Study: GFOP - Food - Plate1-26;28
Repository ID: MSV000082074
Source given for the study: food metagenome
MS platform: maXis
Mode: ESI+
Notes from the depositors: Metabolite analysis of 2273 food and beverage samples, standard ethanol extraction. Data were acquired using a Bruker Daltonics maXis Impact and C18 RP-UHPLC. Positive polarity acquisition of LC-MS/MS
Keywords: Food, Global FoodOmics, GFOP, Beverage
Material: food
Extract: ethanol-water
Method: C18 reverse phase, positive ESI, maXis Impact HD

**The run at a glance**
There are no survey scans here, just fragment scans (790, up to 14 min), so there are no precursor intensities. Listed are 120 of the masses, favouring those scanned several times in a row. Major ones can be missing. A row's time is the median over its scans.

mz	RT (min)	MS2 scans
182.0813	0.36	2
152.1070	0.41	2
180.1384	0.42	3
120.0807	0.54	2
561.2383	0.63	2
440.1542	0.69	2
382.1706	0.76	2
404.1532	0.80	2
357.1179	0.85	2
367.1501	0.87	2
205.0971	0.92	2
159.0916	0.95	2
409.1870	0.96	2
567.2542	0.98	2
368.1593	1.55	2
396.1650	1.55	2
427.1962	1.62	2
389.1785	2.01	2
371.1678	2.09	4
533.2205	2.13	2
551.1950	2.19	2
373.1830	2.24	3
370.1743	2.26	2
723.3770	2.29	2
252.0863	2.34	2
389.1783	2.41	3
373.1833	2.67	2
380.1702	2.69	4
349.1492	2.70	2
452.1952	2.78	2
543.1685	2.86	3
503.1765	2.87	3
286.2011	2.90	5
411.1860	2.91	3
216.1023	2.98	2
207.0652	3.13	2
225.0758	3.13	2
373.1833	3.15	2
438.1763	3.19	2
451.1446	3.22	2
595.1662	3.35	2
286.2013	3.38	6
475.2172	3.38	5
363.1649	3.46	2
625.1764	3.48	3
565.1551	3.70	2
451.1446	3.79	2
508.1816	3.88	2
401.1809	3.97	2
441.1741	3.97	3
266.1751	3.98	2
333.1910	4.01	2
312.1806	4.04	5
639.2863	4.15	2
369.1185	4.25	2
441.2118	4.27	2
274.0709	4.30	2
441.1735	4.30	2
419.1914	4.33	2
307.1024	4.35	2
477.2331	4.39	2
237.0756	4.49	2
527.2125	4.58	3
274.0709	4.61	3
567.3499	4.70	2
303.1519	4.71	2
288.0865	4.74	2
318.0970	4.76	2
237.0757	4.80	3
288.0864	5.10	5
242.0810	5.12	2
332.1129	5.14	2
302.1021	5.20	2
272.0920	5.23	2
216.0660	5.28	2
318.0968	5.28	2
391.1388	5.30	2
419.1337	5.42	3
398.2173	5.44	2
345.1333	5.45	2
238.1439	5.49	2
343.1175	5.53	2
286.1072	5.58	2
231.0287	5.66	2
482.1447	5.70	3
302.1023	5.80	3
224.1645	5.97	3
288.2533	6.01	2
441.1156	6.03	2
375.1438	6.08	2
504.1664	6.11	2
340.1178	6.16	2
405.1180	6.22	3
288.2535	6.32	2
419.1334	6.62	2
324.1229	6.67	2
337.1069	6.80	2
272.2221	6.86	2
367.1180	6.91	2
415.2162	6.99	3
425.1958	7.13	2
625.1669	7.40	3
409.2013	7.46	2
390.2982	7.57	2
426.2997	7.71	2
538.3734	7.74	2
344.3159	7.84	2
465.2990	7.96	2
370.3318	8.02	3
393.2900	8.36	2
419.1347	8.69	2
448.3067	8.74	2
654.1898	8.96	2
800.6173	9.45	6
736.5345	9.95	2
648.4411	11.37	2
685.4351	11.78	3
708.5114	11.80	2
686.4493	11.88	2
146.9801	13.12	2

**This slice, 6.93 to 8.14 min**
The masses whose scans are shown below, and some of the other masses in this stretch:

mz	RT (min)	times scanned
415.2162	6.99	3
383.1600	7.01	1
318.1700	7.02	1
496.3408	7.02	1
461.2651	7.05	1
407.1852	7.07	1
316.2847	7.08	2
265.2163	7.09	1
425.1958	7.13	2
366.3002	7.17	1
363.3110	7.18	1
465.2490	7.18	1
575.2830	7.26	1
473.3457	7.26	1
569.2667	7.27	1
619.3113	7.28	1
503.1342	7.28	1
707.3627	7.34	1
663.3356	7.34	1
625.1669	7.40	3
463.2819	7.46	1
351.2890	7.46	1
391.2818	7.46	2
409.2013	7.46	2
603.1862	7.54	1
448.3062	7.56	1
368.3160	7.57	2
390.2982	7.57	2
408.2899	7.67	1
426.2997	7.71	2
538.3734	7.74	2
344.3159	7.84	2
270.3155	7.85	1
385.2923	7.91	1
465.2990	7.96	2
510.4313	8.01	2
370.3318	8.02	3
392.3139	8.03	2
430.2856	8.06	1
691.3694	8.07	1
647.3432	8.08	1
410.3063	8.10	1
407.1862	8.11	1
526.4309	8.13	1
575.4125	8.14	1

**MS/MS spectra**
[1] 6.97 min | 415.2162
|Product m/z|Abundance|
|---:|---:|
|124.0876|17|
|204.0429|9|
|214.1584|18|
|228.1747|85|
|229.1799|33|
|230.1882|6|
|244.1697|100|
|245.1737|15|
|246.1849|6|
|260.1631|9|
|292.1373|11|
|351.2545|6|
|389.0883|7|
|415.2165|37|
Ion formula probably C22H31N4O2S+.
Peak assignments:
124.0876 = C6H10N3+
214.1584 = C15H20N+
228.1747 = C16H22N+
244.1697 = C16H22NO+
246.1849 = C16H24NO+
292.1373 = C16H22NO2S+
351.2545 = C22H31N4+
415.2165 = precursor

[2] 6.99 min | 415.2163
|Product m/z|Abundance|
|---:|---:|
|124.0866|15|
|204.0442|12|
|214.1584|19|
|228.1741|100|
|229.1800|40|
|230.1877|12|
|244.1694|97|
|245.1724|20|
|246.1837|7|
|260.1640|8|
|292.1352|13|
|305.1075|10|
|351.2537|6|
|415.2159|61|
Ion formula probably C22H31N4O2S+.
Peak assignments:
124.0866 = C6H10N3+
214.1584 = C15H20N+
228.1741 = C16H22N+
244.1694 = C16H22NO+
260.1640 = C16H22NO2+
292.1352 = C14H20N4OS+•
305.1075 = C14H17N4O2S+
351.2537 = C22H31N4+
415.2159 = precursor

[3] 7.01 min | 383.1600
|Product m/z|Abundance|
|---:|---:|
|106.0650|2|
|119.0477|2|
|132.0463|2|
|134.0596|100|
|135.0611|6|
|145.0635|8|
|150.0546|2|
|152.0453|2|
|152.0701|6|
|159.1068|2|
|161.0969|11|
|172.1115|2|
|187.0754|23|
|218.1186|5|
Likely formula C21H22N2O5 ([M+H]+, ion C21H23N2O5+).
Peak assignments:
134.0596 = C8H8NO+
152.0701 = C8H10NO2+
161.0969 = C11H13O+
187.0754 = C12H11O2+

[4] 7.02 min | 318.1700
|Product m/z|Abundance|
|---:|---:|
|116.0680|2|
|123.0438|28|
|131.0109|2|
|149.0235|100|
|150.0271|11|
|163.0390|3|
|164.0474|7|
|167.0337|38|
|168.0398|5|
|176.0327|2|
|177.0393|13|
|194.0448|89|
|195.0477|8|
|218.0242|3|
Composition C18H24NO4+; not identified further.
Peak assignments:
123.0438 = C7H7O2+
149.0235 = C8H5O3+
167.0337 = C8H7O4+
194.0448 = C9H8NO4+

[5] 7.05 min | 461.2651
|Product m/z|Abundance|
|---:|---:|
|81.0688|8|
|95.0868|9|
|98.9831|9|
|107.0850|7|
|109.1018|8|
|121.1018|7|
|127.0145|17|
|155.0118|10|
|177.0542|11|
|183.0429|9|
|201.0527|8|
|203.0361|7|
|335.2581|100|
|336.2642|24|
Likely formula C23H41O7P ([M+H]+, ion C23H42O7P+).
Peak assignments:
98.9831 = H4O4P+
107.0850 = C8H11+
109.1018 = C8H13+
121.1018 = C9H13+
127.0145 = C2H8O4P+
177.0542 = C10H9O3+
201.0527 = C5H14O6P+
335.2581 = C21H35O3+
Structure candidates for C23H41O7P [M+H]+, most likely first:
44% CCC=CCC=CCC=CCCCCCCCC(=O)OCC(O)COP(=O)(O)OCC
4% CCC=CCC=CCC=CCCCCCCCC(=O)OC(CO)COP(=O)(O)OCC (in silico)
52% other

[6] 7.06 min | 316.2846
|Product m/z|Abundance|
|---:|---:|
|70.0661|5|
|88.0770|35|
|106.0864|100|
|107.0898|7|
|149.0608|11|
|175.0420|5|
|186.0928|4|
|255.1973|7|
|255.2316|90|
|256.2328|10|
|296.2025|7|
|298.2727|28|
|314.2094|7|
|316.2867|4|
Ion formula probably C18H38NO3+. This ion alone may not settle the call.
Peak assignments:
255.2316 = C16H31O2+
316.2867 = precursor

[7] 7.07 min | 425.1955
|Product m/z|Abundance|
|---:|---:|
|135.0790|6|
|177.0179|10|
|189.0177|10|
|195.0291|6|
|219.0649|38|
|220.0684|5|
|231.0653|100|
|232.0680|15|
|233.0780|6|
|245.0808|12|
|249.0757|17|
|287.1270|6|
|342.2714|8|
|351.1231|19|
Likely formula C25H28O6 ([M+H]+, ion C25H29O6+).
Peak assignments:
177.0179 = C9H5O4+
195.0291 = C9H7O5+
219.0649 = C12H11O4+
231.0653 = C13H11O4+
245.0808 = C14H13O4+
249.0757 = C13H13O5+
287.1270 = C17H19O4+
351.1231 = C21H19O5+

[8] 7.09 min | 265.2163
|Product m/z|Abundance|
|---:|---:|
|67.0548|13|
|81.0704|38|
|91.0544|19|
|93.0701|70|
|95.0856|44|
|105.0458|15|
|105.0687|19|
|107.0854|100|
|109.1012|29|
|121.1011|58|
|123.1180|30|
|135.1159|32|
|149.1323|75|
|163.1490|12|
Composition C17H29O2+; not identified further.
Peak assignments:
67.0548 = C5H7+
81.0704 = C6H9+
91.0544 = C7H7+
93.0701 = C7H9+
95.0856 = C7H11+
107.0854 = C8H11+
109.1012 = C8H13+
121.1011 = C9H13+
135.1159 = C10H15+
149.1323 = C11H17+
163.1490 = C12H19+

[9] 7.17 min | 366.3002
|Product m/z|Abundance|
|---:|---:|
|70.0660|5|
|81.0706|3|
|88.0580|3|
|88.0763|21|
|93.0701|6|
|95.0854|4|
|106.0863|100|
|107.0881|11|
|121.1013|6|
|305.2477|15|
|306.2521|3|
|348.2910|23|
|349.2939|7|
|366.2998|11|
A weak lead: FA 18:3 amide of diethanolamine, C22H39NO3, [M+H]+.
Peak assignments:
70.0660 = C4H8N+
88.0763 = C4H10NO+
93.0701 = C7H9+
95.0854 = C7H11+
106.0863 = C4H12NO2+
121.1013 = C9H13+
305.2477 = C20H33O2+
366.2998 = precursor

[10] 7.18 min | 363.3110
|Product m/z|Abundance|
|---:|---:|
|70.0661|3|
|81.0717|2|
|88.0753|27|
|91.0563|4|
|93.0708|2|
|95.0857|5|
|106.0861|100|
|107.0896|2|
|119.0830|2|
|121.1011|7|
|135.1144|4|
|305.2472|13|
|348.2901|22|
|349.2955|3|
Small ions: 121.1011 C9H13+, 106.0861 C4H12NO2+, 95.0857 C7H11+, 88.0753 C4H10NO+.

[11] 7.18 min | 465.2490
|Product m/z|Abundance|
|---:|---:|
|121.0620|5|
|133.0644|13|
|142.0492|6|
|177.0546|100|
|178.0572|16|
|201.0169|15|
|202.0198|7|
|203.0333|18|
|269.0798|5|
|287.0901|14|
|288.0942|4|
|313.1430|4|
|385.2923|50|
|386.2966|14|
Losses from the precursor: SO3 to 385.2923. Small ions: 133.0644 C9H9O+.

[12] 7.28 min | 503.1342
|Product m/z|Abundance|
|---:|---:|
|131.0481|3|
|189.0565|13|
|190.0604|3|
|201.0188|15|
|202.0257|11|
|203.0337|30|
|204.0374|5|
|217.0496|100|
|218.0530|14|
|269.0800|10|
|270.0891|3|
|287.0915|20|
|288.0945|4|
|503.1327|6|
Ion formula probably C28H23O9+.
Peak assignments:
202.0257 = C11H6O4+•
203.0337 = C11H7O4+
217.0496 = C12H9O4+
269.0800 = C16H13O4+
287.0915 = C16H15O5+
503.1327 = precursor
Structure candidates for C28H22O9 [M+H]+, most likely first:
8% COc1c2c(cc3occc13)OC1(C=C2)OC(COc2c3ccoc3cc3oc(=O)ccc23)C(C)(C)O1 (in silico)
4% COc1c2c(cc3ccoc13)C=CC1(O2)OC(COc2c3ccoc3cc3oc(=O)ccc23)C(C)(C)O1 (in silico)
88% other

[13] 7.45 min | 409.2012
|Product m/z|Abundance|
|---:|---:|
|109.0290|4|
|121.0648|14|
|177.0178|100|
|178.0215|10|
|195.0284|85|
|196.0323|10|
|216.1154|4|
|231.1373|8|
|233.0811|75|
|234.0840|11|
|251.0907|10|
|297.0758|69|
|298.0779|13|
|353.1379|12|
Level 3: C25H28O5 | [M+H]+ | 6,8-Diprenylnaringenin or isomer | CC(C)=CCc1c(O)c(CC=C(C)C)c2c(c1O)C(=O)CC(c1ccc(O)cc1)O2.
Peak assignments:
109.0290 = C6H5O2+
121.0648 = C8H9O+
177.0178 = C9H5O4+
195.0284 = C9H7O5+
233.0811 = C13H13O4+
251.0907 = C13H15O5+
297.0758 = C17H13O5+
353.1379 = C21H21O5+

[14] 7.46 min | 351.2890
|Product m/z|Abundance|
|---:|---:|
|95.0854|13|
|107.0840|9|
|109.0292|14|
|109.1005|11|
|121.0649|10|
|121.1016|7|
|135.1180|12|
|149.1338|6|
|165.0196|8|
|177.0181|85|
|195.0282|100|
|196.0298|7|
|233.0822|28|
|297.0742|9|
Small ions: 121.1016 C9H13+, 121.0649 C8H9O+, 95.0854 C7H11+.

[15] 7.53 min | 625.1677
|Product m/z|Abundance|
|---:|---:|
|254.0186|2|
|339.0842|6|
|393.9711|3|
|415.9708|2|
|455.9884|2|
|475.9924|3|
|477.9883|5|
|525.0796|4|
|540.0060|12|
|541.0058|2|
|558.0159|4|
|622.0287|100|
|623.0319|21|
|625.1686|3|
Ion formula probably C33H30NaO11+. This ion alone may not settle the call. Much of the strong signal is not assigned to this ion.

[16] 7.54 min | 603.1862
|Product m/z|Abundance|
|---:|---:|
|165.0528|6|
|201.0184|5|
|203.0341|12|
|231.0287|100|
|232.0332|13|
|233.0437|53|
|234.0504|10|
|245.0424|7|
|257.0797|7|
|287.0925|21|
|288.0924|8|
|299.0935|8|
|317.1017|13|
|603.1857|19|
Ion formula probably C33H31O11+.
Peak assignments:
203.0341 = C11H7O4+
231.0287 = C12H7O5+
233.0437 = C12H9O5+
257.0797 = C15H13O4+
317.1017 = C17H17O6+
603.1857 = precursor

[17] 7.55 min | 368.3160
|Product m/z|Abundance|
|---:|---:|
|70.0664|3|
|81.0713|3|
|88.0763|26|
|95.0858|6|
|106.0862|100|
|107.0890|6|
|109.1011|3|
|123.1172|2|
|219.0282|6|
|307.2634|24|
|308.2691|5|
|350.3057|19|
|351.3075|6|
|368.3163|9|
A weak lead: FA 18:2 amide of diethanolamine, C22H41NO3, [M+H]+.
Peak assignments:
88.0763 = C4H10NO+
95.0858 = C7H11+
106.0862 = C4H12NO2+
307.2634 = C20H35O2+
350.3057 = C22H40NO2+
368.3163 = precursor

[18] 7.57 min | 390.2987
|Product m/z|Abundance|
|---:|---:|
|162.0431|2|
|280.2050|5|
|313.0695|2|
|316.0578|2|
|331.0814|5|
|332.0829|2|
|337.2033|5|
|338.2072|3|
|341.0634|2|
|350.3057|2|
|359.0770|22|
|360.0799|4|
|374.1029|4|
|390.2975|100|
Comes out with scan 17, and the two masses fit one molecule, C22H41NO3, as [M+H]+ there and [M+Na]+ here. The ion is then C22H41NNaO3+.

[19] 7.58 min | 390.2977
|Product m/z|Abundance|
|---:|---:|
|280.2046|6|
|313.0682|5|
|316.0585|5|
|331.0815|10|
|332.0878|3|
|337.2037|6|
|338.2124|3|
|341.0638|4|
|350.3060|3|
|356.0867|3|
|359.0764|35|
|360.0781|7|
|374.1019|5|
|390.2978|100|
Appears at about the same time as scan 17, and the two masses fit one molecule, C22H41NO3, as [M+H]+ there and [M+Na]+ here. That would make the ion C22H41NNaO3+.

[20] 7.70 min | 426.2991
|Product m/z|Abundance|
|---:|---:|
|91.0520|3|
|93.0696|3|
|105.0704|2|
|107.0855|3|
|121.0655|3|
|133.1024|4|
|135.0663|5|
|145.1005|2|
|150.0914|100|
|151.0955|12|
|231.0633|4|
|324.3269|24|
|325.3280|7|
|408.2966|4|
Small ions: 150.0914 C9H12NO+, 135.0663 C6H7N4+.

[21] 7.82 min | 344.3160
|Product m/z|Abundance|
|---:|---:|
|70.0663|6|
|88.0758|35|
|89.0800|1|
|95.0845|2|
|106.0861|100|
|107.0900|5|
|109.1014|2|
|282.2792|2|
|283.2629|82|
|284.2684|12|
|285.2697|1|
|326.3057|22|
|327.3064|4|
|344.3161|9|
[M+H]+ of C20H41NO3; probably N,N-bis(2-hydroxyethyl)hexadecanamide, CCCCCCCCCCCCCCCC(=O)N(CCO)CCO or a near isomer.
Peak assignments:
88.0758 = C4H10NO+
106.0861 = C4H12NO2+
283.2629 = C18H35O2+
326.3057 = C20H40NO2+
344.3161 = precursor

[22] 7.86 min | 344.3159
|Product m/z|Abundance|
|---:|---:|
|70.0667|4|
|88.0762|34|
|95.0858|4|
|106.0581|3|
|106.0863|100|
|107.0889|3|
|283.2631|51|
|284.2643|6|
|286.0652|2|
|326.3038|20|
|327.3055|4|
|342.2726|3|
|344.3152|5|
[M+H]+ of C20H41NO3; probably N,N-bis(2-hydroxyethyl)hexadecanamide, CCCCCCCCCCCCCCCC(=O)N(CCO)CCO or a near isomer.
Peak assignments:
88.0762 = C4H10NO+
106.0863 = C4H12NO2+
283.2631 = C18H35O2+
344.3152 = precursor

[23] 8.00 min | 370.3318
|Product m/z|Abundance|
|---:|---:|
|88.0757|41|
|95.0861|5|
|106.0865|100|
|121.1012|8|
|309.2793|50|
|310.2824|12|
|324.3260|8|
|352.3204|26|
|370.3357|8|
Likely the lipid FA 18:1 amide of diethanolamine (C22H43NO3, [M+H]+).
Peak assignments:
88.0757 = C4H10NO+
95.0861 = C7H11+
106.0865 = C4H12NO2+
121.1012 = C9H13+
309.2793 = C20H37O2+
324.3260 = C21H42NO+
352.3204 = C22H42NO2+
370.3357 = precursor

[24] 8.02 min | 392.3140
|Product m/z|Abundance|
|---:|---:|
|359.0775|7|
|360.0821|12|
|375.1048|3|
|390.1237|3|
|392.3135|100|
Comes out with scan 23, and together they fit one molecule, C22H43NO3, as [M+H]+ there and [M+Na]+ here. The ion is then C22H43NNaO3+.

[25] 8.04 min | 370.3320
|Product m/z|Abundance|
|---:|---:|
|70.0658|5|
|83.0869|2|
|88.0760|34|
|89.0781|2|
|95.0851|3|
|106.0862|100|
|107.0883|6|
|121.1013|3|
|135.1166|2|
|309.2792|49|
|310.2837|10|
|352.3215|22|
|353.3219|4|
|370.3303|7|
C22H43NO3, [M+H]+: FA 18:1 amide of diethanolamine or an isomer (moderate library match).
Peak assignments:
70.0658 = C4H8N+
88.0760 = C4H10NO+
106.0862 = C4H12NO2+
309.2792 = C20H37O2+
352.3215 = C22H42NO2+
370.3303 = precursor

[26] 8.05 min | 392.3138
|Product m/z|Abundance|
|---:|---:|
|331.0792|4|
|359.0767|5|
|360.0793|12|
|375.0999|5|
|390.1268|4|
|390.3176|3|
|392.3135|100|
Appears at about the same time as scan 23, and together they fit one molecule, C22H43NO3, as [M+H]+ there and [M+Na]+ here. So this ion is probably C22H43NNaO3+.

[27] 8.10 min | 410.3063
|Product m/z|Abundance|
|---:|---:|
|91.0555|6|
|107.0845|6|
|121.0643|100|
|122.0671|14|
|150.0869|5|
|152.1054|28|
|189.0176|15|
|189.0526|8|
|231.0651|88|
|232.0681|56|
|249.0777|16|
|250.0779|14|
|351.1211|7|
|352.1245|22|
Small ions: 121.0643 C8H9O+.

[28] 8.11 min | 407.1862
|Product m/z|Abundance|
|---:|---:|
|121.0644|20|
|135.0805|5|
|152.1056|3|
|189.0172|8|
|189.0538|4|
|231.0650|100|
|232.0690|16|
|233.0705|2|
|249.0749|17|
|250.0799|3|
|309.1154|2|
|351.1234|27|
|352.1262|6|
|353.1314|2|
Likely formula C25H26O5 ([M+H]+, ion C25H27O5+).
Peak assignments:
121.0644 = C8H9O+
135.0805 = C9H11O+
189.0538 = C11H9O3+
231.0650 = C13H11O4+
249.0749 = C13H13O5+
351.1234 = C21H19O5+

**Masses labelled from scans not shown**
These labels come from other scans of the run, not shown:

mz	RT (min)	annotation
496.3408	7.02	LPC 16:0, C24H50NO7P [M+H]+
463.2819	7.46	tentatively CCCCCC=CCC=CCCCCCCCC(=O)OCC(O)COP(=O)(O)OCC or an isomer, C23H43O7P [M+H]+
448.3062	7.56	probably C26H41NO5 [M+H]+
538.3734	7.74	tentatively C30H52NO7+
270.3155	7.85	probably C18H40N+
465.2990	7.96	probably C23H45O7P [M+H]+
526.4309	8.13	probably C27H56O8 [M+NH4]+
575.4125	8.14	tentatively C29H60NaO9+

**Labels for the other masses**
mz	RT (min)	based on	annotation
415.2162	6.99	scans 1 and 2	tentatively C22H31N4O2S+
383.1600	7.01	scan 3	probably C21H22N2O5 [M+H]+
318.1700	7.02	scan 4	C18H24NO4+
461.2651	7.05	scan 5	probably C23H41O7P [M+H]+
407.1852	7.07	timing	probably [M+H-H2O]+ of the molecule that gives 425.1958 (C25H28O6)
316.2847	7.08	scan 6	tentatively C18H38NO3+
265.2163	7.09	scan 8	C17H29O2+
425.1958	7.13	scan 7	probably C25H28O6 [M+H]+
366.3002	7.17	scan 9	tentatively FA 18:3 amide of diethanolamine, C22H39NO3 [M+H]+
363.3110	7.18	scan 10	unlabelled
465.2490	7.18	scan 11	unlabelled
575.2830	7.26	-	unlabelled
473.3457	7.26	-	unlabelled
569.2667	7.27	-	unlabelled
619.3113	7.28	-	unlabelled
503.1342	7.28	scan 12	tentatively C28H23O9+
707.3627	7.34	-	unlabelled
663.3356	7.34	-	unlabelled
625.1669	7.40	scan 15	tentatively C33H30NaO11+ (the spectrum may be mixed)
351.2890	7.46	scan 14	unlabelled
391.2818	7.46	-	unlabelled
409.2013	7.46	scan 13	tentatively 6,8-Diprenylnaringenin or an isomer, C25H28O5 [M+H]+
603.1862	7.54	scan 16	tentatively C33H31O11+
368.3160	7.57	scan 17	tentatively FA 18:2 amide of diethanolamine, C22H41NO3 [M+H]+, usually a lab contaminant
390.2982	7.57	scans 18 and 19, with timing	probably [M+Na]+ of the molecule that gives 368.3160 (tentatively FA 18:2 amide of diethanolamine), usually a lab contaminant
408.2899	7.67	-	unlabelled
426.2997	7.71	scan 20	unlabelled
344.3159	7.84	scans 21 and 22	likely N,N-bis(2-hydroxyethyl)hexadecanamide or an isomer, C20H41NO3 [M+H]+, usually a lab contaminant
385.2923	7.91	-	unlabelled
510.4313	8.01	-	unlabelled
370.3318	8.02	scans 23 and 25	likely FA 18:1 amide of diethanolamine, C22H43NO3 [M+H]+, usually a lab contaminant
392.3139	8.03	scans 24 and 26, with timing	probably [M+Na]+ of the molecule that gives 370.3318 (likely FA 18:1 amide of diethanolamine), usually a lab contaminant
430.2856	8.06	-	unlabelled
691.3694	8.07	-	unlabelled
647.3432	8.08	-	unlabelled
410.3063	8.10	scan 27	unlabelled
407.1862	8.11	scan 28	probably C25H26O5 [M+H]+

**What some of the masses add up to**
- At 7.13 min, 2 masses probably come from one molecule, C25H28O6: 425.1958 [M+H]+ and 407.1852 [M+H-H2O]+.
- At 7.57 min, 2 masses probably come from one molecule, tentatively FA 18:2 amide of diethanolamine (C22H41NO3), usually a lab contaminant: 368.3160 [M+H]+ and 390.2982 [M+Na]+.
- At 8.02 min, 2 masses probably come from one molecule, likely FA 18:1 amide of diethanolamine (C22H43NO3), usually a lab contaminant: 370.3318 [M+H]+ and 392.3139 [M+Na]+.